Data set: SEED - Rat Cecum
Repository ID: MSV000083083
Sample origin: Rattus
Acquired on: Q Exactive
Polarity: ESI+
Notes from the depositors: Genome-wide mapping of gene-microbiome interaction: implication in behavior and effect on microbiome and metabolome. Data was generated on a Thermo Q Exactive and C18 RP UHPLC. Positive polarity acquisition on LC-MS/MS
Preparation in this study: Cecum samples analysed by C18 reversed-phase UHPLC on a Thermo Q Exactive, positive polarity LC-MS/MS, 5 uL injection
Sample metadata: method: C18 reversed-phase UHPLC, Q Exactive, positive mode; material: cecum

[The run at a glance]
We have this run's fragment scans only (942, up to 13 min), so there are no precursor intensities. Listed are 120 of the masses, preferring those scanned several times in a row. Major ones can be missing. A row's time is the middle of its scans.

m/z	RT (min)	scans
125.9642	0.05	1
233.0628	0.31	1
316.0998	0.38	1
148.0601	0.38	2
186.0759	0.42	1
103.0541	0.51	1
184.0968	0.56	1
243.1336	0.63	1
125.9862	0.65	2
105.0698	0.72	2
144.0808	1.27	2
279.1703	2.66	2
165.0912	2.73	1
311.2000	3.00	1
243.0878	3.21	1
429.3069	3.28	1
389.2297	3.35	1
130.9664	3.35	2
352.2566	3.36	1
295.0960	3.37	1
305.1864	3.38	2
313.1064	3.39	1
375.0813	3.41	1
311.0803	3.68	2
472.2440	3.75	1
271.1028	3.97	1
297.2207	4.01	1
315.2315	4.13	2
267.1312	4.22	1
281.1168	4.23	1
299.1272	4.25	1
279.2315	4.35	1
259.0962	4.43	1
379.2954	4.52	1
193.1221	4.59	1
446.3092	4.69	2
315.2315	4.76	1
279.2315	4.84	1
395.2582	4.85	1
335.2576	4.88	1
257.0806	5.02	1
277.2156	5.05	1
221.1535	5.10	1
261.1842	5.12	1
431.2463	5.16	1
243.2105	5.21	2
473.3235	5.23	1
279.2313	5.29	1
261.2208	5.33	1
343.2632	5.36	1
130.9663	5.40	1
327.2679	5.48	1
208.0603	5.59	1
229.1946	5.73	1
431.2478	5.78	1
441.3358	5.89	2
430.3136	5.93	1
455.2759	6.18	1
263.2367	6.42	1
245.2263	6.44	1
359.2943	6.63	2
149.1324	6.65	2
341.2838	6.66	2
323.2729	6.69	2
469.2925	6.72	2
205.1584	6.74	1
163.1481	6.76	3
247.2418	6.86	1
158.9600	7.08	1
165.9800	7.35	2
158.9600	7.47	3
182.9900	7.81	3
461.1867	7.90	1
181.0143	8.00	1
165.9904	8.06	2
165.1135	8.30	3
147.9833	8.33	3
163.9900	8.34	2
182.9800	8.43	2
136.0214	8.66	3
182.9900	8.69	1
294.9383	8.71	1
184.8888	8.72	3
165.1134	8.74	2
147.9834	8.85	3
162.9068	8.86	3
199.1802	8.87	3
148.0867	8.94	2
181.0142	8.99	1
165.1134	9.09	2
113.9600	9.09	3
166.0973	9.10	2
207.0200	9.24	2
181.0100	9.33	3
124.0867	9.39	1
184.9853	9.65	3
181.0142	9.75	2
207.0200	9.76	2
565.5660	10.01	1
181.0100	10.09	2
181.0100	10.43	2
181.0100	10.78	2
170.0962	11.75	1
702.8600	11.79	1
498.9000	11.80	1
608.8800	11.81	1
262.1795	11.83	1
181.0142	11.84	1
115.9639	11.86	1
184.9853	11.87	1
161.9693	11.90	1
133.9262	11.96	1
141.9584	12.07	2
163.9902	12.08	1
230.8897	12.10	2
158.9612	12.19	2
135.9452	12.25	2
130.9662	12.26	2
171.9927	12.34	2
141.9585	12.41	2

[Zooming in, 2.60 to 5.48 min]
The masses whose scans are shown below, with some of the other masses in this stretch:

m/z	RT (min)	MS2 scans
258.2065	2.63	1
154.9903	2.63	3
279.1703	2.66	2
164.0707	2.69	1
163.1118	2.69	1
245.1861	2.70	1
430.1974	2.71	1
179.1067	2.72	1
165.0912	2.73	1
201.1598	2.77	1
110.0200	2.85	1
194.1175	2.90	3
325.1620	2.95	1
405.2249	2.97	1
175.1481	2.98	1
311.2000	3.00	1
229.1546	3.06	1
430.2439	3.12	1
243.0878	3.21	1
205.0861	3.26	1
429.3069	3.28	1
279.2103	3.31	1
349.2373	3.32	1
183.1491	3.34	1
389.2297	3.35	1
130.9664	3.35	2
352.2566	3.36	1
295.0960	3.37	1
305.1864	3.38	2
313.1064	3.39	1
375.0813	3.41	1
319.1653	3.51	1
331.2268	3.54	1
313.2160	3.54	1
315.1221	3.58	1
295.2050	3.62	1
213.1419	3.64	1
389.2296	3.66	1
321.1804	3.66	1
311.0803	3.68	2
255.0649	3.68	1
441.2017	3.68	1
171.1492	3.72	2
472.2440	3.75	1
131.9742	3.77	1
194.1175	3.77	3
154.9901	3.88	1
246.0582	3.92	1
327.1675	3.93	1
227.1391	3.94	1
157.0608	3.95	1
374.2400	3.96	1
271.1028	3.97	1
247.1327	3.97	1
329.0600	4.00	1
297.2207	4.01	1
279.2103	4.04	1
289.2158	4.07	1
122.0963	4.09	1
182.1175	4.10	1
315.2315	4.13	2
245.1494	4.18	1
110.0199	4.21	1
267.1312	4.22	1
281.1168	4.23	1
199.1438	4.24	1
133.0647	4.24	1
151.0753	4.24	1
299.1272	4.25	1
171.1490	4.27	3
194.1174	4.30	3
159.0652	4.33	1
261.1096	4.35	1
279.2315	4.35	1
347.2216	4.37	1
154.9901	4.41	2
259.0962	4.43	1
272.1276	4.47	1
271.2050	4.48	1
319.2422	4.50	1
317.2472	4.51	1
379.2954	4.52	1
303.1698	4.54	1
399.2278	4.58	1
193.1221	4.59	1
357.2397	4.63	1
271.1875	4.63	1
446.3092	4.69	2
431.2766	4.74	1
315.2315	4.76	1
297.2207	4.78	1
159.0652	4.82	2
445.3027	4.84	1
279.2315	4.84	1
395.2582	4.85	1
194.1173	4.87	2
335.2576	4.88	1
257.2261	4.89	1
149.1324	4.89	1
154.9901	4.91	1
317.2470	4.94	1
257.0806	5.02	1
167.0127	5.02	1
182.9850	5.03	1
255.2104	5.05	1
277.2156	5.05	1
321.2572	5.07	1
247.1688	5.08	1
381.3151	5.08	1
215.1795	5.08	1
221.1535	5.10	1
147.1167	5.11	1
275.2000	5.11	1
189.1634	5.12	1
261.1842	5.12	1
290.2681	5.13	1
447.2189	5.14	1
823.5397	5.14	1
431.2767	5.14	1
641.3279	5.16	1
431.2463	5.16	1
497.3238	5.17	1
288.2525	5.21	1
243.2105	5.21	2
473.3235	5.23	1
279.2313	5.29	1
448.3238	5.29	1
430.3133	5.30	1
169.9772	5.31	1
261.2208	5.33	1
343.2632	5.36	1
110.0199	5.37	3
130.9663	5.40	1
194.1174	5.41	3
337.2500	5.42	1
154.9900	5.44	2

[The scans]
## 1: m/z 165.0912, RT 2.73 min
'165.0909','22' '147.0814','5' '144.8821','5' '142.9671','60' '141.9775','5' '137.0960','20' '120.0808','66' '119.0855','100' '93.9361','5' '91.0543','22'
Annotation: Losses from the precursor: CO to 137.0960, CH2O2 to 119.0855. Fragments with one fitting formula: 137.0960 C9H13O+, 120.0808 C8H10N+, 119.0855 C9H11+, 91.0543 C7H7+.

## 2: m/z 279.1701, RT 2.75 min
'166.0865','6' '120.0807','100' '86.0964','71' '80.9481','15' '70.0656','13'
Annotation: [M+H]+ of C15H22N2O3; a weak lead is H-Leu-Phe-OH, CC(C)CC(N)C(=O)NC(Cc1ccccc1)C(=O)O or something close to it.
Peak assignments:
  166.0865: C9H12NO2+
  120.0807: C8H10N+
  86.0964: C5H12N+
  70.0656: C4H8N+

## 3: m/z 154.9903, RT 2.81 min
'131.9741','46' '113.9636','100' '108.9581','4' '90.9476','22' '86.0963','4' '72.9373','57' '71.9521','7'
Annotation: Likely inorganic or metal-containing ion.

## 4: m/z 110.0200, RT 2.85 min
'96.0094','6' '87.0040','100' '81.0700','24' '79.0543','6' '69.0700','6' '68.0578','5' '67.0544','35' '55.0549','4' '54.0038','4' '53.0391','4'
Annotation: Likely inorganic or metal-containing ion. This scan alone may not settle the call.

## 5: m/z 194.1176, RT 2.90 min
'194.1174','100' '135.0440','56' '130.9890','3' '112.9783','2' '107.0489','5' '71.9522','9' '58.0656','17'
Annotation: C11H16NO2+; most likely C11H16NO2 as [M]+. No structure assigned.
Peak assignments:
  194.1174: C11H16NO2+ precursor
  135.0440: C8H7O2+ (loss of C3H9N)
  107.0489: C7H7O+ (loss of C4H9NO)
  58.0656: C3H8N+
Structure candidates for C11H16NO2 [M]+, most likely first:
  (4-carboxyphenyl)methyl-trimethylazanium, C[N+](C)(C)Cc1ccc(C(=O)O)cc1, p=48%
  (3-carboxyphenyl)methyl-trimethylazanium, C[N+](C)(C)Cc1cccc(C(=O)O)c1, p=3%
  other, p=49%

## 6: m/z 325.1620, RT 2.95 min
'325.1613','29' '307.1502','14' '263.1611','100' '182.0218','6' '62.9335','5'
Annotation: Tentative composition C15H26NaO6+.
Peak assignments:
  325.1613: C15H26NaO6+ precursor
  263.1611: C14H24NaO3+ (loss of CH2O3)

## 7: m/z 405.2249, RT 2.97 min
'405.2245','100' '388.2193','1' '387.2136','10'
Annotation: C21H34NaO6+; most likely C21H34O6 as [M+Na]+. No structure assigned.
Peak assignments:
  405.2245: C21H34NaO6+ precursor
  387.2136: C21H32NaO5+ (loss of H2O)
Structure candidates for C21H34O6 [M+Na]+, most likely first:
  Sarcostin, CC(O)C1(O)CCC2(O)C3(O)CC=C4CC(O)CCC4(C)C3CC(O)C12C, p=16%
  CC(O)C1(O)CCC2(O)C3CC=C4CC(O)CCC4(C)C3C(O)C2(O)C1C, p=3%
  other, p=81%

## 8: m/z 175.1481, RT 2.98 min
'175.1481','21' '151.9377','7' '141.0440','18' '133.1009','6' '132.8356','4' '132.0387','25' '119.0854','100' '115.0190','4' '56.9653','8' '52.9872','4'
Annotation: Ion formula C13H19+; adduct and structure open. This scan alone may not settle the call.
Peak assignments:
  175.1481: C13H19+ precursor
  133.1009: C10H13+ (loss of C3H6)
  119.0854: C9H11+ (loss of C4H8)

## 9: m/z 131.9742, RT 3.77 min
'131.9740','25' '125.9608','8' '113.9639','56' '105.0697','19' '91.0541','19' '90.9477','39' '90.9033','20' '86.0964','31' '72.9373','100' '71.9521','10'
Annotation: Likely inorganic or metal-containing ion.

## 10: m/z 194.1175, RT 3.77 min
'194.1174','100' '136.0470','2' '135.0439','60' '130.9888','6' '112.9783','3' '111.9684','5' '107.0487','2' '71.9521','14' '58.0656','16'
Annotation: C11H16NO2+; most likely C11H16NO2 as [M]+. No structure assigned.
Peak assignments:
  194.1174: C11H16NO2+ precursor
  135.0439: C8H7O2+ (loss of C3H9N)
  58.0656: C3H8N+
Structure candidates for C11H16NO2 [M]+, most likely first:
  (4-carboxyphenyl)methyl-trimethylazanium, C[N+](C)(C)Cc1ccc(C(=O)O)cc1, p=48%
  (3-carboxyphenyl)methyl-trimethylazanium, C[N+](C)(C)Cc1cccc(C(=O)O)c1, p=3%
  other, p=49%

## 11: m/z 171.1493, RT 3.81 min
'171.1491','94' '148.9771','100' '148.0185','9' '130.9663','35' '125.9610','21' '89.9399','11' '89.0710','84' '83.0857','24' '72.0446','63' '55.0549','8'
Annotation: Tentative composition C9H19N2O+.
Peak assignments:
  171.1491: C9H19N2O+ precursor
  89.0710: C3H9N2O+ (loss of C6H10)
  83.0857: C6H11+ (loss of C3H8N2O)
  72.0446: C3H6NO+ (loss of C6H13N)
  55.0549: C4H7+

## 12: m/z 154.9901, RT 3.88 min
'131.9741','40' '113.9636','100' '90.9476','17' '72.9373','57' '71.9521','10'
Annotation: Likely inorganic or metal-containing ion.

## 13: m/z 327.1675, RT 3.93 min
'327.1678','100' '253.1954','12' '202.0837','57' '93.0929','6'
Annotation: C17H24N2NaO3+; most likely C17H24N2O3 as [M+Na]+. No structure assigned.
Peak assignments:
  327.1678: C17H24N2NaO3+ precursor
  202.0837: C10H13NNaO2+

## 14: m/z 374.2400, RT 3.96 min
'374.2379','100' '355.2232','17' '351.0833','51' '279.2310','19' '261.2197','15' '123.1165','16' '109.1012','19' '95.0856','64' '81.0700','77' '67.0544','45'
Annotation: Fragments with one fitting formula: 123.1165 C9H15+, 109.1012 C8H13+, 95.0856 C7H11+, 81.0700 C6H9+, 67.0544 C5H7+.

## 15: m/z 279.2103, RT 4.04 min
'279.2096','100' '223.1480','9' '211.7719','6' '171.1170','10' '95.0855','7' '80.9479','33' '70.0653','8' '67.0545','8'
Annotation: Losses from the precursor: C4H8 to 223.1480. Fragments with one fitting formula: 171.1170 C13H15+, 95.0855 C7H11+, 70.0653 C4H8N+, 67.0545 C5H7+.

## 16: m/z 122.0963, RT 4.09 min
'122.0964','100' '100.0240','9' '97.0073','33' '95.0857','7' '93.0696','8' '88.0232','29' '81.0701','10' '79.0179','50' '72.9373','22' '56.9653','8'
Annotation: Ion formula C8H12N+; adduct and structure open.

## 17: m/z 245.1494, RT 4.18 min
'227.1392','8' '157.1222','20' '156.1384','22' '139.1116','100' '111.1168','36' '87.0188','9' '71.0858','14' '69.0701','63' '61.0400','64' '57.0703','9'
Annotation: Tentatively 2-(carbamoylcarbamoyl)-2-ethyl-3-methylhexanoic acid, CCCC(C)C(CC)(C(=O)O)C(=O)NC(N)=O (C11H20N2O4, [M+H]+).
Peak assignments:
  227.1392: C11H19N2O3+ (loss of H2O)
  157.1222: C9H17O2+ (loss of C2H4N2O2)
  156.1384: C9H18NO+ (loss of C2H3NO3)
  139.1116: C9H15O+
  111.1168: C8H15+
  87.0188: C2H3N2O2+
  71.0858: C5H11+
  69.0701: C5H9+
  57.0703: C4H9+
Structure candidates for C11H20N2O4 [M+H]+, most likely first:
  2-(carbamoylcarbamoyl)-2-ethyl-3-methylhexanoic acid, CCCC(C)C(CC)(C(=O)O)C(=O)NC(N)=O, p=67%
  other, p=33%

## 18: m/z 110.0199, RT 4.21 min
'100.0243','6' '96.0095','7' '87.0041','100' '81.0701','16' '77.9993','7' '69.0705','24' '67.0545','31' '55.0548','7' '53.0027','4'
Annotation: Likely inorganic or metal-containing ion. This scan alone may not settle the call.

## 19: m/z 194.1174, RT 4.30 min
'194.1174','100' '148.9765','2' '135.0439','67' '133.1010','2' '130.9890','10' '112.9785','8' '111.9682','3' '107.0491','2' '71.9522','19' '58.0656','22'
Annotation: C11H16NO2+; most likely C11H16NO2 as [M]+. No structure assigned.
Peak assignments:
  194.1174: C11H16NO2+ precursor
  135.0439: C8H7O2+ (loss of C3H9N)
  58.0656: C3H8N+
Structure candidates for C11H16NO2 [M]+, most likely first:
  (4-carboxyphenyl)methyl-trimethylazanium, C[N+](C)(C)Cc1ccc(C(=O)O)cc1, p=48%
  (3-carboxyphenyl)methyl-trimethylazanium, C[N+](C)(C)Cc1cccc(C(=O)O)c1, p=3%
  other, p=49%

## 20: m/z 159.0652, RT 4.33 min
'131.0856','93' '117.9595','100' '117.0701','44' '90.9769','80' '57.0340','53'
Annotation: Likely inorganic or metal-containing ion. This scan alone may not settle the call.

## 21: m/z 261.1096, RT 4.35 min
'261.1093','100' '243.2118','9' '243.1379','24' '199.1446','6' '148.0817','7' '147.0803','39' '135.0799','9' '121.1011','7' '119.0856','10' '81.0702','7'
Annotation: C13H18NaO4+; most likely C13H18O4 as [M+Na]+. No structure assigned. This scan alone may not settle the call.
Peak assignments:
  261.1093: C13H18NaO4+ precursor
  147.0803: C10H11O+
  135.0799: C9H11O+
  121.1011: C9H13+
  119.0856: C9H11+
  81.0702: C6H9+

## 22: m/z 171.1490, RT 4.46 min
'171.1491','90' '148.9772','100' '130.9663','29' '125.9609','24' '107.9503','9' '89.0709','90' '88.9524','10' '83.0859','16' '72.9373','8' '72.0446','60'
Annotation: Tentative composition C9H19N2O+.
Peak assignments:
  171.1491: C9H19N2O+ precursor
  89.0709: C3H9N2O+ (loss of C6H10)
  83.0859: C6H11+ (loss of C3H8N2O)
  72.0446: C3H6NO+ (loss of C6H13N)

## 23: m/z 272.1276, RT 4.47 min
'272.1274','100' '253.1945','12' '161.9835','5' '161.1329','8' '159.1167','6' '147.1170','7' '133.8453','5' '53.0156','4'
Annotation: Ion formula C16H18NO3+; adduct and structure open. This scan alone may not settle the call.

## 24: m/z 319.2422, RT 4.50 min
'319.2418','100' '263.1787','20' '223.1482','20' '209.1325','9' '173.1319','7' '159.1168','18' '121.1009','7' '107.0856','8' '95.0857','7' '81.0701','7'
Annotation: Tentative composition C24H31+.
Peak assignments:
  319.2418: C24H31+ precursor
  263.1787: C20H23+ (loss of C4H8)
  223.1482: C17H19+ (loss of C7H12)
  209.1325: C16H17+
  173.1319: C13H17+
  159.1168: C12H15+
  121.1009: C9H13+
  107.0856: C8H11+
  95.0857: C7H11+
  81.0701: C6H9+

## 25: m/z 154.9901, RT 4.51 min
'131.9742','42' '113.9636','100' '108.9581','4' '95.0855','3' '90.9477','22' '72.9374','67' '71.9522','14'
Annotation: Likely inorganic or metal-containing ion.

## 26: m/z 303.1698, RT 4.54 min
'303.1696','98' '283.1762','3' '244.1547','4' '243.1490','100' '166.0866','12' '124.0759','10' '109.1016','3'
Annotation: [M+H]+ of C17H22N2O3; a weak lead is CCC1=C(C)C(=O)NC1=Cc1[nH]c(C)c(CCC(=O)O)c1C or something close to it. Likely class: Tetrapyrroles and derivatives.
Peak assignments:
  303.1696: C17H23N2O3+ precursor
  243.1490: C15H19N2O+ (loss of C2H4O2)
  166.0866: C9H12NO2+
  124.0759: C7H10NO+
Structure candidates for C17H22N2O3 [M+H]+, most likely first:
  CCC1=C(C)C(=O)NC1=Cc1[nH]c(C)c(CCC(=O)O)c1C, p=29%
  CCC1=C(CC)C(=Cc2[nH]cc(CCC(=O)O)c2C)NC1=O, p=5%
  CCC1=C(C)C(=O)NC1=Cc1cc(C)c(CCCC(=O)O)[nH]1, p=4%
  other, p=62%

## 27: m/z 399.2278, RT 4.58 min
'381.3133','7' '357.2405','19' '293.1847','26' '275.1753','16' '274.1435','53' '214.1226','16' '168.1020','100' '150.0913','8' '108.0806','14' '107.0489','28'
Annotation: C23H31N2O4+; most likely C23H30N2O4 as [M+H]+. No structure assigned.
Peak assignments:
  275.1753: C16H23N2O2+
  274.1435: C16H20NO3+
  214.1226: C14H16NO+
  168.1020: C9H14NO2+
  150.0913: C9H12NO+
  108.0806: C7H10N+
  107.0489: C7H7O+

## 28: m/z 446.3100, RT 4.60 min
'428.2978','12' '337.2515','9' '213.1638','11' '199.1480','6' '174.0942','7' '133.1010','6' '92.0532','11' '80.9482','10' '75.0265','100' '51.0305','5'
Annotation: Tentative composition C27H44NO2S+.
Peak assignments:
  428.2978: C27H42NOS+ (loss of H2O)
  337.2515: C24H33O+
  213.1638: C16H21+
  199.1480: C15H19+
  174.0942: C8H16NOS+
  133.1010: C10H13+
  92.0532: C3H10NS+
  75.0265: C3H7S+
Structure candidates for C27H45NO3S [M+H-H2O]+, most likely first:
  CSCCNC(=O)CCC(C)C1CCC2C3C(=O)CC4CC(O)CCC4(C)C3CCC12C (in silico), p=14%
  other, p=86%

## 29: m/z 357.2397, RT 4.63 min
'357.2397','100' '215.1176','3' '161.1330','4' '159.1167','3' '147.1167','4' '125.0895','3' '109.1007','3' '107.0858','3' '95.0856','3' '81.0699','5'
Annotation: Tentative composition C21H34NaO3+. This scan alone may not settle the call.
Peak assignments:
  357.2397: C21H34NaO3+ precursor
  161.1330: C12H17+
  159.1167: C12H15+
  147.1167: C11H15+
  109.1007: C8H13+
  107.0858: C8H11+
  95.0856: C7H11+
  81.0699: C6H9+
Structure candidates for C21H34O3 [M+Na]+, most likely first:
  CC(=O)C1(O)CCC2C3CCC4CC(O)CCC4(C)C3CCC21C, p=20%
  5alpha-pregnan-3alpha,11beta-diol-20-one, CC(=O)C1CCC2C3CCC4CC(O)CCC4(C)C3C(O)CC12C, p=4%
  other, p=76%

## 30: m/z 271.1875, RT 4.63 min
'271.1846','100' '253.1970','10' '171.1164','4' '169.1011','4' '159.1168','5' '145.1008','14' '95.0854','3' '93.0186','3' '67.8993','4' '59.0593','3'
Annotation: Likely inorganic or metal-containing ion. This scan alone may not settle the call.

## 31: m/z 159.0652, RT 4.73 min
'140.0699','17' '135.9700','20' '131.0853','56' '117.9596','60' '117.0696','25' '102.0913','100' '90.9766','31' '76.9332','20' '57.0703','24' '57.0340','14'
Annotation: Likely inorganic or metal-containing ion. This scan alone may not settle the call.

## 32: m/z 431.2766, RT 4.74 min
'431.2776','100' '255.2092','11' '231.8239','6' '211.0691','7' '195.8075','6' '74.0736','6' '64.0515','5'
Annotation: Tentative composition C24H40NaO5+. This scan alone may not settle the call.

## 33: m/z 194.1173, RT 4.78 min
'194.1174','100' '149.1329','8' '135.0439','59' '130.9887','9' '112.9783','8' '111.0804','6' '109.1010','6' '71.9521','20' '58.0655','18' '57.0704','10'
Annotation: C11H16NO2+; most likely C11H16NO2 as [M]+. No structure assigned.
Peak assignments:
  194.1174: C11H16NO2+ precursor
  135.0439: C8H7O2+ (loss of C3H9N)
  111.0804: C7H11O+ (loss of C4H5NO)
  109.1010: C8H13+ (loss of C3H3NO2)
  58.0655: C3H8N+
  57.0704: C4H9+
Structure candidates for C11H16NO2 [M]+, most likely first:
  (4-carboxyphenyl)methyl-trimethylazanium, C[N+](C)(C)Cc1ccc(C(=O)O)cc1, p=46%
  other, p=54%

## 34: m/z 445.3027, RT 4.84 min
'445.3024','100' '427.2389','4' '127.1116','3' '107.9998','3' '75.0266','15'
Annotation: Tentative composition C24H42N2NaO4+. This scan alone may not settle the call.

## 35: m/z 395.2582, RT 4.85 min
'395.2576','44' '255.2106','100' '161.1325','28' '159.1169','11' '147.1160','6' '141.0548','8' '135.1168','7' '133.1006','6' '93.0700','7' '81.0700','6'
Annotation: Tentative composition C26H35O3+. This ion alone may not settle the call.
Peak assignments:
  395.2576: C26H35O3+ precursor
  255.2106: C19H27+
  161.1325: C12H17+
  159.1169: C12H15+
  147.1160: C11H15+
  141.0548: C7H9O3+
  135.1168: C10H15+
  133.1006: C10H13+
  93.0700: C7H9+
  81.0700: C6H9+

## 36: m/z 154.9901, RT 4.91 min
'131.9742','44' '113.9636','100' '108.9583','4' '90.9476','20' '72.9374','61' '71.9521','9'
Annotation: Likely inorganic or metal-containing ion.

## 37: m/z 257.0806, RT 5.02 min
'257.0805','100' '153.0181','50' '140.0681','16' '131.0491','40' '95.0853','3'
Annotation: C15H13O4+; most likely C15H12O4 as [M+H]+. No structure assigned.
Peak assignments:
  257.0805: C15H13O4+ precursor
  153.0181: C7H5O4+
  131.0491: C9H7O+
Structure candidates for C15H12O4 [M+H]+, most likely first:
  O=C1CC(=C2C=CCC=C2)Oc2cc(O)cc(O)c21 (in silico), p=10%
  Pinocembrin chalcone, O=C(C=Cc1ccccc1)c1c(O)cc(O)cc1O, p=7%
  other, p=83%

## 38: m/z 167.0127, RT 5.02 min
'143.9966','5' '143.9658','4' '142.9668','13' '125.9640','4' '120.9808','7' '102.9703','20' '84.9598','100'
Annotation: Likely inorganic or metal-containing ion.

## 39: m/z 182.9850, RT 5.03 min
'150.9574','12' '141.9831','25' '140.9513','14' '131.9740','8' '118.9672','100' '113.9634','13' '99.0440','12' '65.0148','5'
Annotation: Likely inorganic or metal-containing ion.

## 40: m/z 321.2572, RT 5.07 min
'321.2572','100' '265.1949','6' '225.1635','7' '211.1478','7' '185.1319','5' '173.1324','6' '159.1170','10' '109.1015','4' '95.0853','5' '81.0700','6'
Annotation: Tentative composition C24H33+. This scan alone may not settle the call.
Peak assignments:
  321.2572: C24H33+ precursor
  265.1949: C20H25+ (loss of C4H8)
  225.1635: C17H21+ (loss of C7H12)
  211.1478: C16H19+
  185.1319: C14H17+
  173.1324: C13H17+
  159.1170: C12H15+
  109.1015: C8H13+
  95.0853: C7H11+
  81.0700: C6H9+

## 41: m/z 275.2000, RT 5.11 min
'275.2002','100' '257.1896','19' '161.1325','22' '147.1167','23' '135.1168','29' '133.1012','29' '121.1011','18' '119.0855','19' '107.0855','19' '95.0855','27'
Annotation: Losses from the precursor: H2O to 257.1896. Fragments with one fitting formula: 161.1325 C12H17+, 147.1167 C11H15+, 135.1168 C10H15+, 133.1012 C10H13+, 121.1011 C9H13+, 119.0855 C9H11+, 107.0855 C8H11+, 95.0855 C7H11+.

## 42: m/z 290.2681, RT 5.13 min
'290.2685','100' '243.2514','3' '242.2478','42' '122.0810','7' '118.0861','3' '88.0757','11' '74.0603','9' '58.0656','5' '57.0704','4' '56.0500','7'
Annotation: C16H36NO3+; most likely C16H35NO3 as [M+H]+. No structure assigned. Likely class: Organonitrogen compounds.
Peak assignments:
  290.2685: C16H36NO3+ precursor
  242.2478: C15H32NO+ (loss of CH4O2)
  122.0810: C4H12NO3+
  118.0861: C5H12NO2+
  88.0757: C4H10NO+
  74.0603: C3H8NO+
  58.0656: C3H8N+
  57.0704: C4H9+
  56.0500: C3H6N+
Structure candidates for C16H35NO3 [M+H]+, most likely first:
  N,N-bis(2-hydroxyethyl)dodecan-1-amine oxide, CCCCCCCCCCCC[N+]([O-])(CCO)CCO, p=49%
  other, p=51%

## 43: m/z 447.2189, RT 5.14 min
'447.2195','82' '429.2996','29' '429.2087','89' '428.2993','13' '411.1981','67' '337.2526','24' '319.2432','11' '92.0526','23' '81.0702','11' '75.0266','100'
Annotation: Losses from the precursor: H2O to 429.2087, 2 H2O to 411.1981. Fragments with one fitting formula: 81.0702 C6H9+. Formula candidates: C25H35O5S+, score 0.20.

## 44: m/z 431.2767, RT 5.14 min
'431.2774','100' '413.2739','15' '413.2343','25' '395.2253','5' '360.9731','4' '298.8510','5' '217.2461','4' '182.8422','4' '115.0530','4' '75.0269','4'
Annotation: Tentative composition C24H40NaO5+. This scan alone may not settle the call.

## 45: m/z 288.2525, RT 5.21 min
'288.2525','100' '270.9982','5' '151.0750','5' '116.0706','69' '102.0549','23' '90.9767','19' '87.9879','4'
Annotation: [M+H]+ of C16H33NO3; probably 2-(dodecylamino)-3-hydroxybutanoic acid, CCCCCCCCCCCCNC(C(=O)O)C(C)O or a near isomer.
Peak assignments:
  288.2525: C16H34NO3+ precursor
  116.0706: C5H10NO2+
  102.0549: C4H8NO2+
Structure candidates for C16H33NO3 [M+H]+, most likely first:
  2-(dodecylamino)-3-hydroxybutanoic acid, CCCCCCCCCCCCNC(C(=O)O)C(C)O, p=35%
  3-[2-hydroxydodecyl(methyl)amino]propanoic acid, CCCCCCCCCCC(O)CN(C)CCC(=O)O, p=6%
  other, p=59%

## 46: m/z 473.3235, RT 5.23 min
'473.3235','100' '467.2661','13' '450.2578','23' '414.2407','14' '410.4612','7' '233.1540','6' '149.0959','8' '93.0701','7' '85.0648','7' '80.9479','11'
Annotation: Fragments with one fitting formula: 149.0959 C10H13O+, 93.0701 C7H9+, 85.0648 C5H9O+.

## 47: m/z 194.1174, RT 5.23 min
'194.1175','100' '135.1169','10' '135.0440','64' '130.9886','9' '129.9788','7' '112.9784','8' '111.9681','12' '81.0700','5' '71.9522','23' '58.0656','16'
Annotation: C11H16NO2+; most likely C11H16NO2 as [M]+. No structure assigned.
Peak assignments:
  194.1175: C11H16NO2+ precursor
  135.1169: C10H15+ (loss of CHNO2)
  135.0440: C8H7O2+ (loss of C3H9N)
  81.0700: C6H9+
  58.0656: C3H8N+
Structure candidates for C11H16NO2 [M]+, most likely first:
  (4-carboxyphenyl)methyl-trimethylazanium, C[N+](C)(C)Cc1ccc(C(=O)O)cc1, p=48%
  (3-carboxyphenyl)methyl-trimethylazanium, C[N+](C)(C)Cc1cccc(C(=O)O)c1, p=3%
  other, p=49%

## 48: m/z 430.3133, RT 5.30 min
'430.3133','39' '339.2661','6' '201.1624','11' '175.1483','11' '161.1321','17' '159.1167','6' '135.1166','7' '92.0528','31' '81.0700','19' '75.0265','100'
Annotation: C27H44NOS+; most likely C27H47NO3S as [M+H-2H2O]+. No structure assigned.
Peak assignments:
  430.3133: C27H44NOS+ precursor
  175.1483: C13H19+
  161.1321: C12H17+
  159.1167: C12H15+
  135.1166: C10H15+
  92.0528: C3H10NS+
  81.0700: C6H9+
  75.0265: C3H7S+
Structure candidates for C27H47NO3S [M+H-2H2O]+, most likely first:
  CSCCNC(=O)CCC(C)C1CCC2C3C(O)CC4CC(O)CCC4(C)C3CCC12C, p=24%
  CSCCNC(=O)CCC(C)C1CCC2C3CC(O)C4CC(O)CCC4(C)C3CCC12C (in silico), p=11%
  CSCCNC(=O)CCC(C)C1CCC2C3CCC4CC(O)CCC4(C)C3CC(O)C12C, p=4%
  other, p=61%

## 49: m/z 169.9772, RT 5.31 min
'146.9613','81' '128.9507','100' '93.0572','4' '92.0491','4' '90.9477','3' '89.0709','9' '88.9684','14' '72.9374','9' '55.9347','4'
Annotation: Likely inorganic or metal-containing ion.

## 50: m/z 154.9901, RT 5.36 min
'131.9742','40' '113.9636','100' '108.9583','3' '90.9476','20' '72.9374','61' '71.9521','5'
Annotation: Likely inorganic or metal-containing ion.

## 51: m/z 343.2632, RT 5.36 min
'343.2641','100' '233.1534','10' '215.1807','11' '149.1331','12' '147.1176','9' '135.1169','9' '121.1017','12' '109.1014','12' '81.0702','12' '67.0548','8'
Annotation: Tentative composition C23H35O2+.
Peak assignments:
  343.2641: C23H35O2+ precursor
  233.1534: C15H21O2+
  149.1331: C11H17+
  147.1176: C11H15+
  135.1169: C10H15+
  121.1017: C9H13+
  109.1014: C8H13+
  81.0702: C6H9+
  67.0548: C5H7+

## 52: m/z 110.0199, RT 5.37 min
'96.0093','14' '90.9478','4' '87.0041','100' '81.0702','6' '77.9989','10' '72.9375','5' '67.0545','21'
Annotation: Likely inorganic or metal-containing ion. This scan alone may not settle the call.

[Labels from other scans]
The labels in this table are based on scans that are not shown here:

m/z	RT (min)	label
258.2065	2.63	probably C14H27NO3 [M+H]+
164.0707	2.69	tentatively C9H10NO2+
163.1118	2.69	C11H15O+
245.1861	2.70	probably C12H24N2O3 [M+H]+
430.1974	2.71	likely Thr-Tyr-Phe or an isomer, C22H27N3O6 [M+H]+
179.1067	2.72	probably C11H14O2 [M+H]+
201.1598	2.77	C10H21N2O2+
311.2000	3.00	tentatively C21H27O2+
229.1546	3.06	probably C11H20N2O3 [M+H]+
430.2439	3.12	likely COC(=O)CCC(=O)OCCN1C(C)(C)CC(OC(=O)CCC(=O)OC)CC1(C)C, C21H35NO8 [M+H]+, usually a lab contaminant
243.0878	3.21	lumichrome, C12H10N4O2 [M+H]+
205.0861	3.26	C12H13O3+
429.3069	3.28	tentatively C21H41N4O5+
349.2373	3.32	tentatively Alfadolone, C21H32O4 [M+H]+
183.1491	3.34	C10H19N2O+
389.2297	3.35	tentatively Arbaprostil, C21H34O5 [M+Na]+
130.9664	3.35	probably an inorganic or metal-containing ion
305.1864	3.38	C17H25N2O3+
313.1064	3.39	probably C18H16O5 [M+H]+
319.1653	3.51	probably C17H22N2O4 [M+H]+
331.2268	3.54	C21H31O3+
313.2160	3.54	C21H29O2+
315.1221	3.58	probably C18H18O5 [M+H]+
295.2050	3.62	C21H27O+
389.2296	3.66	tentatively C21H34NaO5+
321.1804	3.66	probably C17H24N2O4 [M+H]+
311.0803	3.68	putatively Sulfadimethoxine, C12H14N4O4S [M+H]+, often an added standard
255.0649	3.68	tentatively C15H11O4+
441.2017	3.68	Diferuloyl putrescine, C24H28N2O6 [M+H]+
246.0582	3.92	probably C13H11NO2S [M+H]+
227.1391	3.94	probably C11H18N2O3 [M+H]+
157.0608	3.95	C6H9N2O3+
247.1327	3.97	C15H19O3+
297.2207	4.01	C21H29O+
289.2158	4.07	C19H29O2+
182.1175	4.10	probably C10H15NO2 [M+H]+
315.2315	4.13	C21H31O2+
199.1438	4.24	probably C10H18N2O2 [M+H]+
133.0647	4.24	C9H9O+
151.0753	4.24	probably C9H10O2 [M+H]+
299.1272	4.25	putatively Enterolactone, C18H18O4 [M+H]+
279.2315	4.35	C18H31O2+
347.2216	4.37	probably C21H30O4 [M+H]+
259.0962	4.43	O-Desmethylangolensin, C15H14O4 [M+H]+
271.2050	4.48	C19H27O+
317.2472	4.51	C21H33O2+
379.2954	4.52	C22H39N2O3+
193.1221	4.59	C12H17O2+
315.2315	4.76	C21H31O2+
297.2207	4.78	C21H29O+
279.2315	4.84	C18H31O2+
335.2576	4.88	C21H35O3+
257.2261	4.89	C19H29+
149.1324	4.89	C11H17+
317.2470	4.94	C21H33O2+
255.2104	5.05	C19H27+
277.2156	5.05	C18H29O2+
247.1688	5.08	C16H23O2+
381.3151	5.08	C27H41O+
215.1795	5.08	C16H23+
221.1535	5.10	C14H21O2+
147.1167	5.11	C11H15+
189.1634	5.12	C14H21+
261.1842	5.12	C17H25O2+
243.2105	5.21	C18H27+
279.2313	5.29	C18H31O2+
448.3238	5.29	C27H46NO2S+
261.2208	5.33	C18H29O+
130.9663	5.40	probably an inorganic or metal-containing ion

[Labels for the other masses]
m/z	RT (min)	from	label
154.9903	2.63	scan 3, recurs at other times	probably an inorganic or metal-containing ion (perhaps background, or a peak's tail)
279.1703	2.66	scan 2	tentatively H-Leu-Phe-OH or an isomer, C15H22N2O3 [M+H]+
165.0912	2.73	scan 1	not assigned
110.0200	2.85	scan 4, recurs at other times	probably an inorganic or metal-containing ion (perhaps background, or a peak's tail)
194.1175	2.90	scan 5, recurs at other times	probably C11H16NO2 [M]+ (perhaps background, or a peak's tail)
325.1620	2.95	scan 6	tentatively C15H26NaO6+
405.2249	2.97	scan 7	probably C21H34O6 [M+Na]+
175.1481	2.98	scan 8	probably C13H19+
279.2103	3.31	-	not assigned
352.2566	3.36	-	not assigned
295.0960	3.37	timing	probably [M+H-H2O]+ of the molecule that gives 313.1064 (C18H16O5)
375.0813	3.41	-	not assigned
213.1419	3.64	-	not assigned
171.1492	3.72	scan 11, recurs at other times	tentatively C9H19N2O+ (perhaps background, or a peak's tail)
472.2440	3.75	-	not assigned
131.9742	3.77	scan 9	probably an inorganic or metal-containing ion
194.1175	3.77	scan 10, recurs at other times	probably C11H16NO2 [M]+ (perhaps background, or a peak's tail)
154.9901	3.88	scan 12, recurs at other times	probably an inorganic or metal-containing ion (perhaps background, or a peak's tail)
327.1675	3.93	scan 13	probably C17H24N2O3 [M+Na]+
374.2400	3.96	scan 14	not assigned
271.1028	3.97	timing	probably [M+2Na-H]+ of the molecule that gives 227.1391 (C11H18N2O3)
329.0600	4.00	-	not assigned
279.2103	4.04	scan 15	not assigned
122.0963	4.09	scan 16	probably C8H12N+
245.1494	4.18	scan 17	tentatively 2-(carbamoylcarbamoyl)-2-ethyl-3-methylhexanoic acid, C11H20N2O4 [M+H]+
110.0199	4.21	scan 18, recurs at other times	probably an inorganic or metal-containing ion (perhaps background, or a peak's tail)
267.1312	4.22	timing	probably [M+Na]+ of the molecule that gives 245.1494 (C11H20N2O4)
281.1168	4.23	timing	probably [M+H-H2O]+ of the molecule that gives 299.1272 (putatively Enterolactone)
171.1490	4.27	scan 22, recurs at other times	tentatively C9H19N2O+ (perhaps background, or a peak's tail)
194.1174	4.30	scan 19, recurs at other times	probably C11H16NO2 [M]+ (perhaps background, or a peak's tail)
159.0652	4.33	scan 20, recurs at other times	probably an inorganic or metal-containing ion (perhaps background, or a peak's tail)
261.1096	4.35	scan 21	probably C13H18O4 [M+Na]+
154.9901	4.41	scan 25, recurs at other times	probably an inorganic or metal-containing ion (perhaps background, or a peak's tail)
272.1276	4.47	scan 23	probably C16H18NO3+
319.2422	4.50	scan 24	tentatively C24H31+
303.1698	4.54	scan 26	tentatively CCC1=C(C)C(=O)NC1=Cc1[nH]c(C)c(CCC(=O)O)c1C or an isomer, C17H22N2O3 [M+H]+
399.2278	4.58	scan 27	probably C23H30N2O4 [M+H]+
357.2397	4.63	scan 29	tentatively C21H34NaO3+
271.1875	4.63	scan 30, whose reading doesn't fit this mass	not assigned
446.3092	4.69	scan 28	tentatively C27H44NO2S+
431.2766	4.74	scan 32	tentatively C24H40NaO5+
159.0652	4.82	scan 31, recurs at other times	probably an inorganic or metal-containing ion (perhaps background, or a peak's tail)
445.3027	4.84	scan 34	tentatively C24H42N2NaO4+
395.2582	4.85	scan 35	tentatively C26H35O3+
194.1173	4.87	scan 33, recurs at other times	probably C11H16NO2 [M]+ (perhaps background, or a peak's tail)
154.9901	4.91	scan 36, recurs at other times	probably an inorganic or metal-containing ion (perhaps background, or a peak's tail)
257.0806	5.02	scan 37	probably C15H12O4 [M+H]+
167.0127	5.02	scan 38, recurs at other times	probably an inorganic or metal-containing ion (perhaps background, or a peak's tail)
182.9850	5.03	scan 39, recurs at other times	probably an inorganic or metal-containing ion (perhaps background, or a peak's tail)
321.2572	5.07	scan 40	tentatively C24H33+
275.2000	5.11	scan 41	not assigned
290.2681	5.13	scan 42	probably C16H35NO3 [M+H]+
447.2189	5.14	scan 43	not assigned
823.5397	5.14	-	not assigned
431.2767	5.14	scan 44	tentatively C24H40NaO5+
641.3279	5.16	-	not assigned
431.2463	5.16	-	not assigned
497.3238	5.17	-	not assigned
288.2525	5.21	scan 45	likely 2-(dodecylamino)-3-hydroxybutanoic acid or an isomer, C16H33NO3 [M+H]+
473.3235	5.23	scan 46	not assigned
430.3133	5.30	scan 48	probably C27H47NO3S [M+H-2H2O]+
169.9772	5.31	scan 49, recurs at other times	probably an inorganic or metal-containing ion (perhaps background, or a peak's tail)
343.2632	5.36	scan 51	tentatively C23H35O2+
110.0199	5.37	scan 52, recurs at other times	probably an inorganic or metal-containing ion (perhaps background, or a peak's tail)
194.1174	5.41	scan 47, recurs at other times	probably C11H16NO2 [M]+ (perhaps background, or a peak's tail)
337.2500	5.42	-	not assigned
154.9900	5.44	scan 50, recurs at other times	probably an inorganic or metal-containing ion (perhaps background, or a peak's tail)

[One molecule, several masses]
- At 3.39 min, 2 masses probably come from one molecule, C18H16O5: 313.1064 [M+H]+ and 295.0960 [M+H-H2O]+.
- At 3.94 min, 2 masses probably come from one molecule, C11H18N2O3: 227.1391 [M+H]+ and 271.1028 [M+2Na-H]+.
- At 4.18 min, 2 masses probably come from one molecule, tentatively 2-(carbamoylcarbamoyl)-2-ethyl-3-methylhexanoic acid (C11H20N2O4): 245.1494 [M+H]+ and 267.1312 [M+Na]+.
- At 4.25 min, 2 masses probably come from one molecule, putatively Enterolactone (C18H18O4): 299.1272 [M+H]+ and 281.1168 [M+H-H2O]+.